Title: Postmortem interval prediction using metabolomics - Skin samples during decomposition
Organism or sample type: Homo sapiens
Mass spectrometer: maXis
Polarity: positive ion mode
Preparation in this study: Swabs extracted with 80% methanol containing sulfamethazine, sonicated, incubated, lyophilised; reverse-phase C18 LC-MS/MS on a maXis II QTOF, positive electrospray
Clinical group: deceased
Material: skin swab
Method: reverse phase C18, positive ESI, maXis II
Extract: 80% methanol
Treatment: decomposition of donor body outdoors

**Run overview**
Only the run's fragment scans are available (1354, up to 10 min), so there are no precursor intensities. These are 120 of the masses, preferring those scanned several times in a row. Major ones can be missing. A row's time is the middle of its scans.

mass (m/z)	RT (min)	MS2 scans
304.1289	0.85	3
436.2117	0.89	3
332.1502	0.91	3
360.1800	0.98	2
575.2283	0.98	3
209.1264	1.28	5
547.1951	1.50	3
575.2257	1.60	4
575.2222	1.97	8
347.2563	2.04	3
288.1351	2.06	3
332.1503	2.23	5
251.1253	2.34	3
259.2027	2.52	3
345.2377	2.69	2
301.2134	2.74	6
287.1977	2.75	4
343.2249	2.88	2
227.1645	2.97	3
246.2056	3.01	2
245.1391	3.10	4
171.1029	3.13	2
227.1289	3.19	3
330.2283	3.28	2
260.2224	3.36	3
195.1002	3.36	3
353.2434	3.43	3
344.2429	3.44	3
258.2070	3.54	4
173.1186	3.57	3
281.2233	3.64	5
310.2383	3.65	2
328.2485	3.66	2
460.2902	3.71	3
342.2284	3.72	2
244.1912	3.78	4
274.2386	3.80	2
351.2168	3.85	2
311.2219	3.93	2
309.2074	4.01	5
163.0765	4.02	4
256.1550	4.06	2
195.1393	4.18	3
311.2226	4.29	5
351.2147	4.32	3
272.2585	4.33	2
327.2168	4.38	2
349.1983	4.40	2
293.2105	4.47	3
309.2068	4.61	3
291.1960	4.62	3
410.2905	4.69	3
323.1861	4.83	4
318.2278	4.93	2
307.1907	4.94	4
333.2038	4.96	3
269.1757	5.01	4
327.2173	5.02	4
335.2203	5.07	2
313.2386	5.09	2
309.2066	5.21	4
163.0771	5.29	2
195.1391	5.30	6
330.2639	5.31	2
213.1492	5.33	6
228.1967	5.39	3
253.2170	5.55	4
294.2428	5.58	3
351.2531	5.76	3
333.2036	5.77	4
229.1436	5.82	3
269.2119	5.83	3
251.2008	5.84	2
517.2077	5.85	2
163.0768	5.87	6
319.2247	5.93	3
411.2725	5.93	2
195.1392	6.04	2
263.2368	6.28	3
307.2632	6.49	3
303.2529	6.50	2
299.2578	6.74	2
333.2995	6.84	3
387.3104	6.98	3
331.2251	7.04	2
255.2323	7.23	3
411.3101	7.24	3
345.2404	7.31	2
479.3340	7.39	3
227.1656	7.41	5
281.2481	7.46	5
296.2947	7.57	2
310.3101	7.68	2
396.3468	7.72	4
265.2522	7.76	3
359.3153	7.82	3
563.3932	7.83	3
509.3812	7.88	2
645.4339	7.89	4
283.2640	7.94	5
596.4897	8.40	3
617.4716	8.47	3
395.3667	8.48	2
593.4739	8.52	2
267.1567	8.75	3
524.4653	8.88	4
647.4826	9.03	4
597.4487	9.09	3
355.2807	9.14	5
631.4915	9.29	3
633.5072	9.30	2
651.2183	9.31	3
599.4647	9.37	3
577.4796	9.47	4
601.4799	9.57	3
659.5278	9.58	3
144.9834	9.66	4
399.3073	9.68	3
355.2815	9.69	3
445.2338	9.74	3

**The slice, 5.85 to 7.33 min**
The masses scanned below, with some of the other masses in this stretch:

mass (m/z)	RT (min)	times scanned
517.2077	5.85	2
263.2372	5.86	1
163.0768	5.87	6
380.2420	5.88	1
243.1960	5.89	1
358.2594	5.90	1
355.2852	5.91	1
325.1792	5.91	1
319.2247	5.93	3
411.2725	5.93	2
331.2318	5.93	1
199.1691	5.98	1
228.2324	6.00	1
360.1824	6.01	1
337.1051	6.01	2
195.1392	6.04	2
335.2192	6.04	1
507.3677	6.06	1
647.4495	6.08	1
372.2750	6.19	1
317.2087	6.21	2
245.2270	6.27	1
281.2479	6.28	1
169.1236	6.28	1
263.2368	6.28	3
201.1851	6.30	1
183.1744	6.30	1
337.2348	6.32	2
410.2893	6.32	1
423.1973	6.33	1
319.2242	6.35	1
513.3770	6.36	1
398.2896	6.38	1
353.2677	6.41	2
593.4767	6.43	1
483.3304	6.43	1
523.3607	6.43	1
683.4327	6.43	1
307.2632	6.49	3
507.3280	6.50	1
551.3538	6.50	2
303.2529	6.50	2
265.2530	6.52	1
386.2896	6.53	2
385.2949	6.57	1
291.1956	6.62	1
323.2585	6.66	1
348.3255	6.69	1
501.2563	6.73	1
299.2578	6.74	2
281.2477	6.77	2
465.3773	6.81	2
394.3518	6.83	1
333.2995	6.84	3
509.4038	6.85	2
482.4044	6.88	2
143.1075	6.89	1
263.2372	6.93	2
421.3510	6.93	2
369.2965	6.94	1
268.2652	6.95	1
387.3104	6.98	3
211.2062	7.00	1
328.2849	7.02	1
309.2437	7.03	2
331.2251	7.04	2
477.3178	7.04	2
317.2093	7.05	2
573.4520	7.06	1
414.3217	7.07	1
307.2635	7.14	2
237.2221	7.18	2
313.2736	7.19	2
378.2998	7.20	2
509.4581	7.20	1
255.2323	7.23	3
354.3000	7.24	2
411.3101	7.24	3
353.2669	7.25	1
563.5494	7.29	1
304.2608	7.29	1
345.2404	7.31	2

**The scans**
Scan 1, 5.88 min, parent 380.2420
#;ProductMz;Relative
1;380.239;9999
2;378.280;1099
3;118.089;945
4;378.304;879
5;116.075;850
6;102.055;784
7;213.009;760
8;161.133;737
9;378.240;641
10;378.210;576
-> Tentative composition C19H35NNaO5+. Another ion of the same compound would help confirm this.

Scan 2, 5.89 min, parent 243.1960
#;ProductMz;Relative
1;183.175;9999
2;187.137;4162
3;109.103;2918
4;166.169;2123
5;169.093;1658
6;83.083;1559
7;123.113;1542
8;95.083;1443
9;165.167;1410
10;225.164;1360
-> Tentative composition C14H27O3+.

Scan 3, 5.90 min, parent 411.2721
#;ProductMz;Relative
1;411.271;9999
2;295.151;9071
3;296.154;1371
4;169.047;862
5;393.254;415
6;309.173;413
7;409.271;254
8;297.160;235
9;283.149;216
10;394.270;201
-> Tentative composition C23H39O6+. Another ion of the same compound would help confirm this. (p = 0.56).
Assigned peaks:
m/z 295.151 C16H23O5+
m/z 309.173 C17H25O5+
m/z 411.271 C23H39O6+ (precursor)

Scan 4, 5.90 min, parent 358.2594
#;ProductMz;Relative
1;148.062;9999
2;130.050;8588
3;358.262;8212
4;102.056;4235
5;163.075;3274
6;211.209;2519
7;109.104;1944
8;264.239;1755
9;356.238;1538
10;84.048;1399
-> Likely 2-(tetradecanoylamino)pentanedioic acid, CCCCCCCCCCCCCC(=O)NC(CCC(=O)O)C(=O)O or a close isomer (C19H35NO5, [M+H]+). (p = 0.75). Class: Carboxylic acids and derivatives.
Assigned peaks:
m/z 102.056 C4H8NO2+
m/z 130.050 C5H8NO3+
m/z 148.062 C5H10NO4+
m/z 163.075 C10H11O2+
m/z 358.262 C19H36NO5+ (precursor)
Chance of each structure for C19H35NO5 [M+H]+:
2-(tetradecanoylamino)pentanedioic acid, CCCCCCCCCCCCCC(=O)NC(CCC(=O)O)C(=O)O (0.43)
none of these (0.57)

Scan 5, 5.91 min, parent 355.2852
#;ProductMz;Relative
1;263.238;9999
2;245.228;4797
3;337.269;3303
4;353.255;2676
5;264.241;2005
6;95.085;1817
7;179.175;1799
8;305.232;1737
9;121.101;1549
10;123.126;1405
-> Probably MG 18:2, C21H38O4, as [M+H]+. (p = 0.89).
Assigned peaks:
m/z 95.085 C7H11+
m/z 121.101 C9H13+
m/z 245.228 C18H29+
m/z 263.238 C18H31O+ (C3H8O3 lost)

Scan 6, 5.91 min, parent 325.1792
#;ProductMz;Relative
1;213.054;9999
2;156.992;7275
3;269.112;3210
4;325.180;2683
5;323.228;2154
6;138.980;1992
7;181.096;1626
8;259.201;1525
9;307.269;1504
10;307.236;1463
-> Tentative composition C14H30O6P+. This scan alone may not settle the call. Some main peaks are unassigned, so the spectrum may be mixed.

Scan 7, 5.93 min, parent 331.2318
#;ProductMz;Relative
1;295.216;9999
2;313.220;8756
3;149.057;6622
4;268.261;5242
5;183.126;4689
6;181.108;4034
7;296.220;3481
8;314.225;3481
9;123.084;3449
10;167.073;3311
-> Unassigned.

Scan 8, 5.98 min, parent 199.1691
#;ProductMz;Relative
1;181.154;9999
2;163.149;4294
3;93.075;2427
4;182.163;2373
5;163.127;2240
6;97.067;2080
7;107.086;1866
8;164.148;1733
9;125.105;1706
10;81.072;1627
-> Composition C12H23O2+; not identified further. Some main peaks are unassigned, so the spectrum may be mixed.

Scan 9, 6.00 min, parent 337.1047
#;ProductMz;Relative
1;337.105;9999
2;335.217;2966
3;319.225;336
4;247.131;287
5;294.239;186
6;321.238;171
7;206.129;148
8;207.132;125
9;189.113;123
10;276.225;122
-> Tentative composition C18H18NaO5+. Another ion of the same compound would help confirm this.

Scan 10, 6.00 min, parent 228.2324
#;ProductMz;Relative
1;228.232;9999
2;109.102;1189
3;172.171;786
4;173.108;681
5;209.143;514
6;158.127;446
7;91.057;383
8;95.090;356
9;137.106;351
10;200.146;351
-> Tentative composition C14H30NO+.

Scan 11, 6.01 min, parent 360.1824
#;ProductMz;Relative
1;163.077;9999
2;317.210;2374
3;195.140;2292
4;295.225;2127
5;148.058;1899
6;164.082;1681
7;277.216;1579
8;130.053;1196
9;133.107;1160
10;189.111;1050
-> Tentative composition C20H26NO5+. This scan alone may not settle the call. (p = 0.81).
Assigned peaks:
m/z 163.077 C10H11O2+
m/z 189.111 C9H17O4+
m/z 195.140 C12H19O2+

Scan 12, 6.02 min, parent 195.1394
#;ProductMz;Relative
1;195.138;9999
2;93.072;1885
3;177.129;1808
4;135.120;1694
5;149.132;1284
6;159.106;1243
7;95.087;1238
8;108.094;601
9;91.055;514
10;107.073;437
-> Tentative composition C12H19O2+.

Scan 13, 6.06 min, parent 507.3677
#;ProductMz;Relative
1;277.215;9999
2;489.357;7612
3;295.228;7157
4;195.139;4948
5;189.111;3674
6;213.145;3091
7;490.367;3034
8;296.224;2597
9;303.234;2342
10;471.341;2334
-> Tentative composition C30H51O6+. (p = 0.81).
Assigned peaks:
m/z 189.111 C9H17O4+
m/z 195.139 C12H19O2+
m/z 277.215 C18H29O2+
m/z 295.228 C18H31O3+
m/z 303.234 C20H31O2+
m/z 489.357 C30H49O5+ (H2O lost)

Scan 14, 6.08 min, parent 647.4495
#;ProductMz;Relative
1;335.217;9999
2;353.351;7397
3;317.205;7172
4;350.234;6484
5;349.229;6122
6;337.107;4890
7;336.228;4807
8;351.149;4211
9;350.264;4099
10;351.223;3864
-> Tentative composition C36H64NaO8+. This scan alone may not settle the call.

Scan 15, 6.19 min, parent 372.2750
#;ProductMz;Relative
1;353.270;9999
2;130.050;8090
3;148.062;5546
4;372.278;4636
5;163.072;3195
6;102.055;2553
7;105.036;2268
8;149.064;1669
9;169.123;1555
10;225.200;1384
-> Tentative composition C20H38NO5+.

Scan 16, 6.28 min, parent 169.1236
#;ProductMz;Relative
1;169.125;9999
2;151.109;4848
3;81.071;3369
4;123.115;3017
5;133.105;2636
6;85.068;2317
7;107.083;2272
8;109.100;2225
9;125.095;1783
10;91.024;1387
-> Fragments with one fitting formula: 81.071 C6H9+.

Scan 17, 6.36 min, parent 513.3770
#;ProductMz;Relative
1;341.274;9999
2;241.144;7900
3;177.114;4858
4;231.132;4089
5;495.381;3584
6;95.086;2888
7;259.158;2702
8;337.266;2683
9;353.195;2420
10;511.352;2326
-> Fragments with one fitting formula: 95.086 C7H11+.

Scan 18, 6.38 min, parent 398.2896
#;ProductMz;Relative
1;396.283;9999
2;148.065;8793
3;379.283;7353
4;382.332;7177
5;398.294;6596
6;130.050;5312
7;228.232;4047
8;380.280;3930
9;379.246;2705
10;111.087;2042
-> Tentative composition C22H40NO5+. Some main peaks are unassigned, so the spectrum may be mixed.

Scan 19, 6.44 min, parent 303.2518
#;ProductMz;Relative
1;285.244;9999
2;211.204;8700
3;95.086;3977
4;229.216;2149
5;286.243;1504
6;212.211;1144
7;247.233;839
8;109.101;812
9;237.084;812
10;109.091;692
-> Tentatively the lipid MG 14:0 (C17H34O4, [M+H]+). (p = 0.52).
Assigned peaks:
m/z 95.086 C7H11+
m/z 109.101 C8H13+
m/z 211.204 C14H27O+ (C3H8O3 lost)
m/z 229.216 C14H29O2+ (C3H6O2 lost)
m/z 285.244 C17H33O3+ (H2O lost)

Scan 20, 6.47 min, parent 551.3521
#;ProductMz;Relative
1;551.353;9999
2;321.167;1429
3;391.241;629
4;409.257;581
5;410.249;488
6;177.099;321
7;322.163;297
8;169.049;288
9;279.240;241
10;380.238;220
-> Unknown.

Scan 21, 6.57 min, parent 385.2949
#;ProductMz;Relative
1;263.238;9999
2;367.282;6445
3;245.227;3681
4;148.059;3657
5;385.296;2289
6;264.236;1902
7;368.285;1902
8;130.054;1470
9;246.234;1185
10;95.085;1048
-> Tentative composition C22H41O5+. This scan alone may not settle the call. (p = 0.80).
Assigned peaks:
m/z 95.085 C7H11+
m/z 263.238 C18H31O+
m/z 367.282 C22H39O4+ (H2O lost)
m/z 385.296 C22H41O5+ (precursor)

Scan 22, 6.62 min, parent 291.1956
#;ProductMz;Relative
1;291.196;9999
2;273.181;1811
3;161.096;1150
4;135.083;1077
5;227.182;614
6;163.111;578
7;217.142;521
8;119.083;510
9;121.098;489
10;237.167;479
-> Tentative composition C18H27O3+.

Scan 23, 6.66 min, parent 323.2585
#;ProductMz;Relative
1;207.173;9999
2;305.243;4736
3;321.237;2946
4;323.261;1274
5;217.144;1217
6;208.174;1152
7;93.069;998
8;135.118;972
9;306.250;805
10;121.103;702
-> Likely formula C20H34O3 ([M+H]+, ion C20H35O3+).

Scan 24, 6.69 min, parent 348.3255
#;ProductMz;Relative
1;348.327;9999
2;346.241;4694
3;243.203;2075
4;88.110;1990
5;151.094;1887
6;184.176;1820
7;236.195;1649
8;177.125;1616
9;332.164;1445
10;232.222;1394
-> No annotation.

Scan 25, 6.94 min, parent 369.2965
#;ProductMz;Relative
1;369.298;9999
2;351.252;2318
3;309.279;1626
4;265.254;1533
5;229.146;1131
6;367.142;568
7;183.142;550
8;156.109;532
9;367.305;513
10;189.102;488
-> Tentative composition C22H41O4+. This scan alone may not settle the call.

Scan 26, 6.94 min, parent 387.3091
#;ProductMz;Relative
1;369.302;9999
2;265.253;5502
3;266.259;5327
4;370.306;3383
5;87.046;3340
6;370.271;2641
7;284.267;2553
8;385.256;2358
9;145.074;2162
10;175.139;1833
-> Composition C22H43O5+; not identified further. This scan alone may not settle the call. Some main peaks are unassigned, so the spectrum may be mixed.

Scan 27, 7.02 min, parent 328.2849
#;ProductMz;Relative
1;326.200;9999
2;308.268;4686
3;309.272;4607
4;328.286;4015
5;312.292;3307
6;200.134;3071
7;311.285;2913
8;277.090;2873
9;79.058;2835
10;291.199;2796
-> Tentative composition C19H38NO3+. This scan alone may not settle the call. Some main peaks are unassigned, so the spectrum may be mixed.

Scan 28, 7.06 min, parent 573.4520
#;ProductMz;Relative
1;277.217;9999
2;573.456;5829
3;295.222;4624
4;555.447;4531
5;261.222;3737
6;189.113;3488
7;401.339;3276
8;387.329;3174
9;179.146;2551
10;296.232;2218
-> Tentative composition C36H61O5+. This scan alone may not settle the call. (p = 0.80).
Assigned peaks:
m/z 189.113 C9H17O4+
m/z 261.222 C18H29O+
m/z 277.217 C18H29O2+
m/z 387.329 C26H43O2+
m/z 401.339 C27H45O2+
m/z 555.447 C36H59O4+ (H2O lost)
m/z 573.456 C36H61O5+ (precursor)

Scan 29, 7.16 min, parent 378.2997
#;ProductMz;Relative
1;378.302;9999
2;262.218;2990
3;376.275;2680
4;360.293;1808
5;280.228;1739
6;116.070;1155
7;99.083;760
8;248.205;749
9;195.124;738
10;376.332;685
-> Tentative composition C23H40NO3+.

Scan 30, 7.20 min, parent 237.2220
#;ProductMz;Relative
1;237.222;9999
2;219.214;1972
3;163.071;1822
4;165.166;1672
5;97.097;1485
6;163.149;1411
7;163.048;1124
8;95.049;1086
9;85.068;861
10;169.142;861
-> Composition C16H29O+; not identified further. This scan alone may not settle the call.

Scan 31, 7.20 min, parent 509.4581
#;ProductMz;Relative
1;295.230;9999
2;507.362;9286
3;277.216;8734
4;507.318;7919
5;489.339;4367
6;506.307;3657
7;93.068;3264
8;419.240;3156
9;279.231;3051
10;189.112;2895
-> Tentative composition C32H61O4+. This scan alone may not settle the call. Some main peaks are unassigned, so the spectrum may be mixed.

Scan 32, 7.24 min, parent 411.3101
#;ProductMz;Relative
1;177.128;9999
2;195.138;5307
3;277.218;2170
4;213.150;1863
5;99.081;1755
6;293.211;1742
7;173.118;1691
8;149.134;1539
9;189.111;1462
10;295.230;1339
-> Tentative composition C24H43O5+. (p = 0.82).
Assigned peaks:
m/z 99.081 C6H11O+
m/z 149.134 C11H17+
m/z 173.118 C9H17O3+
m/z 177.128 C12H17O+
m/z 189.111 C9H17O4+
m/z 195.138 C12H19O2+
m/z 213.150 C12H21O3+
m/z 277.218 C18H29O2+
m/z 293.211 C18H29O3+
m/z 295.230 C18H31O3+

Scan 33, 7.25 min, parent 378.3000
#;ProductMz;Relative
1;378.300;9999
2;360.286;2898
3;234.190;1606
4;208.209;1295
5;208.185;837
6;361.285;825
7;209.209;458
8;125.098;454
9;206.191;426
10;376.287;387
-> Tentative composition C23H40NO3+.

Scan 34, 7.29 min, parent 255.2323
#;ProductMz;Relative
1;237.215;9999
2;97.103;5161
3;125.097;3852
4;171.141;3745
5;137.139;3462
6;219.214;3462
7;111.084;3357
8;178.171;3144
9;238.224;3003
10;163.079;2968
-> Fragments with one fitting formula: 97.103 C7H13+.

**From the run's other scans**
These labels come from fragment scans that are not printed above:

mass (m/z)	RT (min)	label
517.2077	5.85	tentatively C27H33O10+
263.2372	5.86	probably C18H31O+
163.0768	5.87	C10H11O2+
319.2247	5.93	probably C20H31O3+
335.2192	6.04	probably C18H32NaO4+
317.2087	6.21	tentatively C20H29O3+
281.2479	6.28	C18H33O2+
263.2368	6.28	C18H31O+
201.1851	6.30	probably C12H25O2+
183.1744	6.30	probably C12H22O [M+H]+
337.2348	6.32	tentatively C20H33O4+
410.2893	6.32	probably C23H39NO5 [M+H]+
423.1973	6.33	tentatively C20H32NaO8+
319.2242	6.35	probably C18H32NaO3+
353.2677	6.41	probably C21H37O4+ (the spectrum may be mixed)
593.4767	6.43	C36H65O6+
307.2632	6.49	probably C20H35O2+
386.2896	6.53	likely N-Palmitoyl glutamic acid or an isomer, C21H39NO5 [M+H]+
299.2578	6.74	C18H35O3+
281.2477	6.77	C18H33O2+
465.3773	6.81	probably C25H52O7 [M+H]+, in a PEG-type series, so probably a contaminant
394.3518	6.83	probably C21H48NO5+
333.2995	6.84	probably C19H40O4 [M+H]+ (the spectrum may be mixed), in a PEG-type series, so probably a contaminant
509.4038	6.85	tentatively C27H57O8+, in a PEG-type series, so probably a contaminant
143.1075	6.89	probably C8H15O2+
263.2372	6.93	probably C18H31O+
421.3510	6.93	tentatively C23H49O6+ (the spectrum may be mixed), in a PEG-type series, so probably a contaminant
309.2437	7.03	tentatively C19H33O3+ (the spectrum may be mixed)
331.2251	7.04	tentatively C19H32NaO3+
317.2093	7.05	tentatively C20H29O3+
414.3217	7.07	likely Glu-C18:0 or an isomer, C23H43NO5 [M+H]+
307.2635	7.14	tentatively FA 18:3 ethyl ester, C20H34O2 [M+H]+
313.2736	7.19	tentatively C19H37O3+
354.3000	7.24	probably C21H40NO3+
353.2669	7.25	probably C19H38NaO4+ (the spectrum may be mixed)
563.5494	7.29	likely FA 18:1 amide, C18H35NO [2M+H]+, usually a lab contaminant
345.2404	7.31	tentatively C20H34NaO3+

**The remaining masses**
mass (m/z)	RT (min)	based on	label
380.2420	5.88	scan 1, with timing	probably [M+Na]+ of the molecule that gives 358.2594 (likely 2-(tetradecanoylamino)pentanedioic acid or an isomer)
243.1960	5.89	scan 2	tentatively C14H27O3+
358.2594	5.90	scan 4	likely 2-(tetradecanoylamino)pentanedioic acid or an isomer, C19H35NO5 [M+H]+
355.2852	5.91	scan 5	likely MG 18:2, C21H38O4 [M+H]+
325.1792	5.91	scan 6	tentatively C14H30O6P+ (the spectrum may be mixed)
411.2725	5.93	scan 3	tentatively C23H39O6+
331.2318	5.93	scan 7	no label
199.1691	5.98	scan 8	probably C12H23O2+ (the spectrum may be mixed)
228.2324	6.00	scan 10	tentatively C14H30NO+
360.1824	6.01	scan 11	tentatively C20H26NO5+
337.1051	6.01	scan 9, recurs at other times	tentatively C18H18NaO5+ (perhaps background, or a peak's tail)
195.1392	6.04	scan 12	tentatively C12H19O2+
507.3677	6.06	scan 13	tentatively C30H51O6+
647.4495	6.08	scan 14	tentatively C36H64NaO8+
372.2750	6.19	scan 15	tentatively C20H38NO5+
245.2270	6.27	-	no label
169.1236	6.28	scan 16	no label
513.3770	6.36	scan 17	no label
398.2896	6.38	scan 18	tentatively C22H40NO5+ (the spectrum may be mixed)
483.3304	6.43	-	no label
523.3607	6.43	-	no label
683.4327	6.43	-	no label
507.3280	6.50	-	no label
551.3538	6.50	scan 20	no label
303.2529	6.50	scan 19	tentatively MG 14:0, C17H34O4 [M+H]+
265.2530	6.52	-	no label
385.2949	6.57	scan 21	tentatively C22H41O5+
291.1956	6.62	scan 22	tentatively C18H27O3+
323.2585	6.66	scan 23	probably C20H34O3 [M+H]+
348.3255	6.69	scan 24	no label
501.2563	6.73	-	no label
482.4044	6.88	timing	probably [M+NH4]+ of the molecule that gives 465.3773 (C25H52O7), in a PEG-type series, so probably a contaminant
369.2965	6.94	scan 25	tentatively C22H41O4+
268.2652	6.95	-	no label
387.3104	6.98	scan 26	probably C22H43O5+ (the spectrum may be mixed)
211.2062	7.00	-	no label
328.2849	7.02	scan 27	tentatively C19H38NO3+ (the spectrum may be mixed)
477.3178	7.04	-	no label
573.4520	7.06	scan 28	tentatively C36H61O5+
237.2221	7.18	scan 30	probably C16H29O+
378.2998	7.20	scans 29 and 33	tentatively C23H40NO3+
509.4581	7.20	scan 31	tentatively C32H61O4+ (the spectrum may be mixed)
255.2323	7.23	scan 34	no label
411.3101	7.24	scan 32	tentatively C24H43O5+
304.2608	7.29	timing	probably [M+Na]+ of the molecule that gives 563.5494 (likely FA 18:1 amide), usually a lab contaminant

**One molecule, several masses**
- At 5.90 min, 2 masses probably come from one molecule, likely 2-(tetradecanoylamino)pentanedioic acid or an isomer (C19H35NO5): 358.2594 [M+H]+ and 380.2420 [M+Na]+.
- At 6.81 min, 2 masses probably come from one molecule, C25H52O7, in a PEG-type series, so probably a contaminant: 465.3773 [M+H]+ and 482.4044 [M+NH4]+.
- At 7.29 min, 2 masses probably come from one molecule, likely FA 18:1 amide (C18H35NO), usually a lab contaminant: 563.5494 [2M+H]+ and 304.2608 [M+Na]+.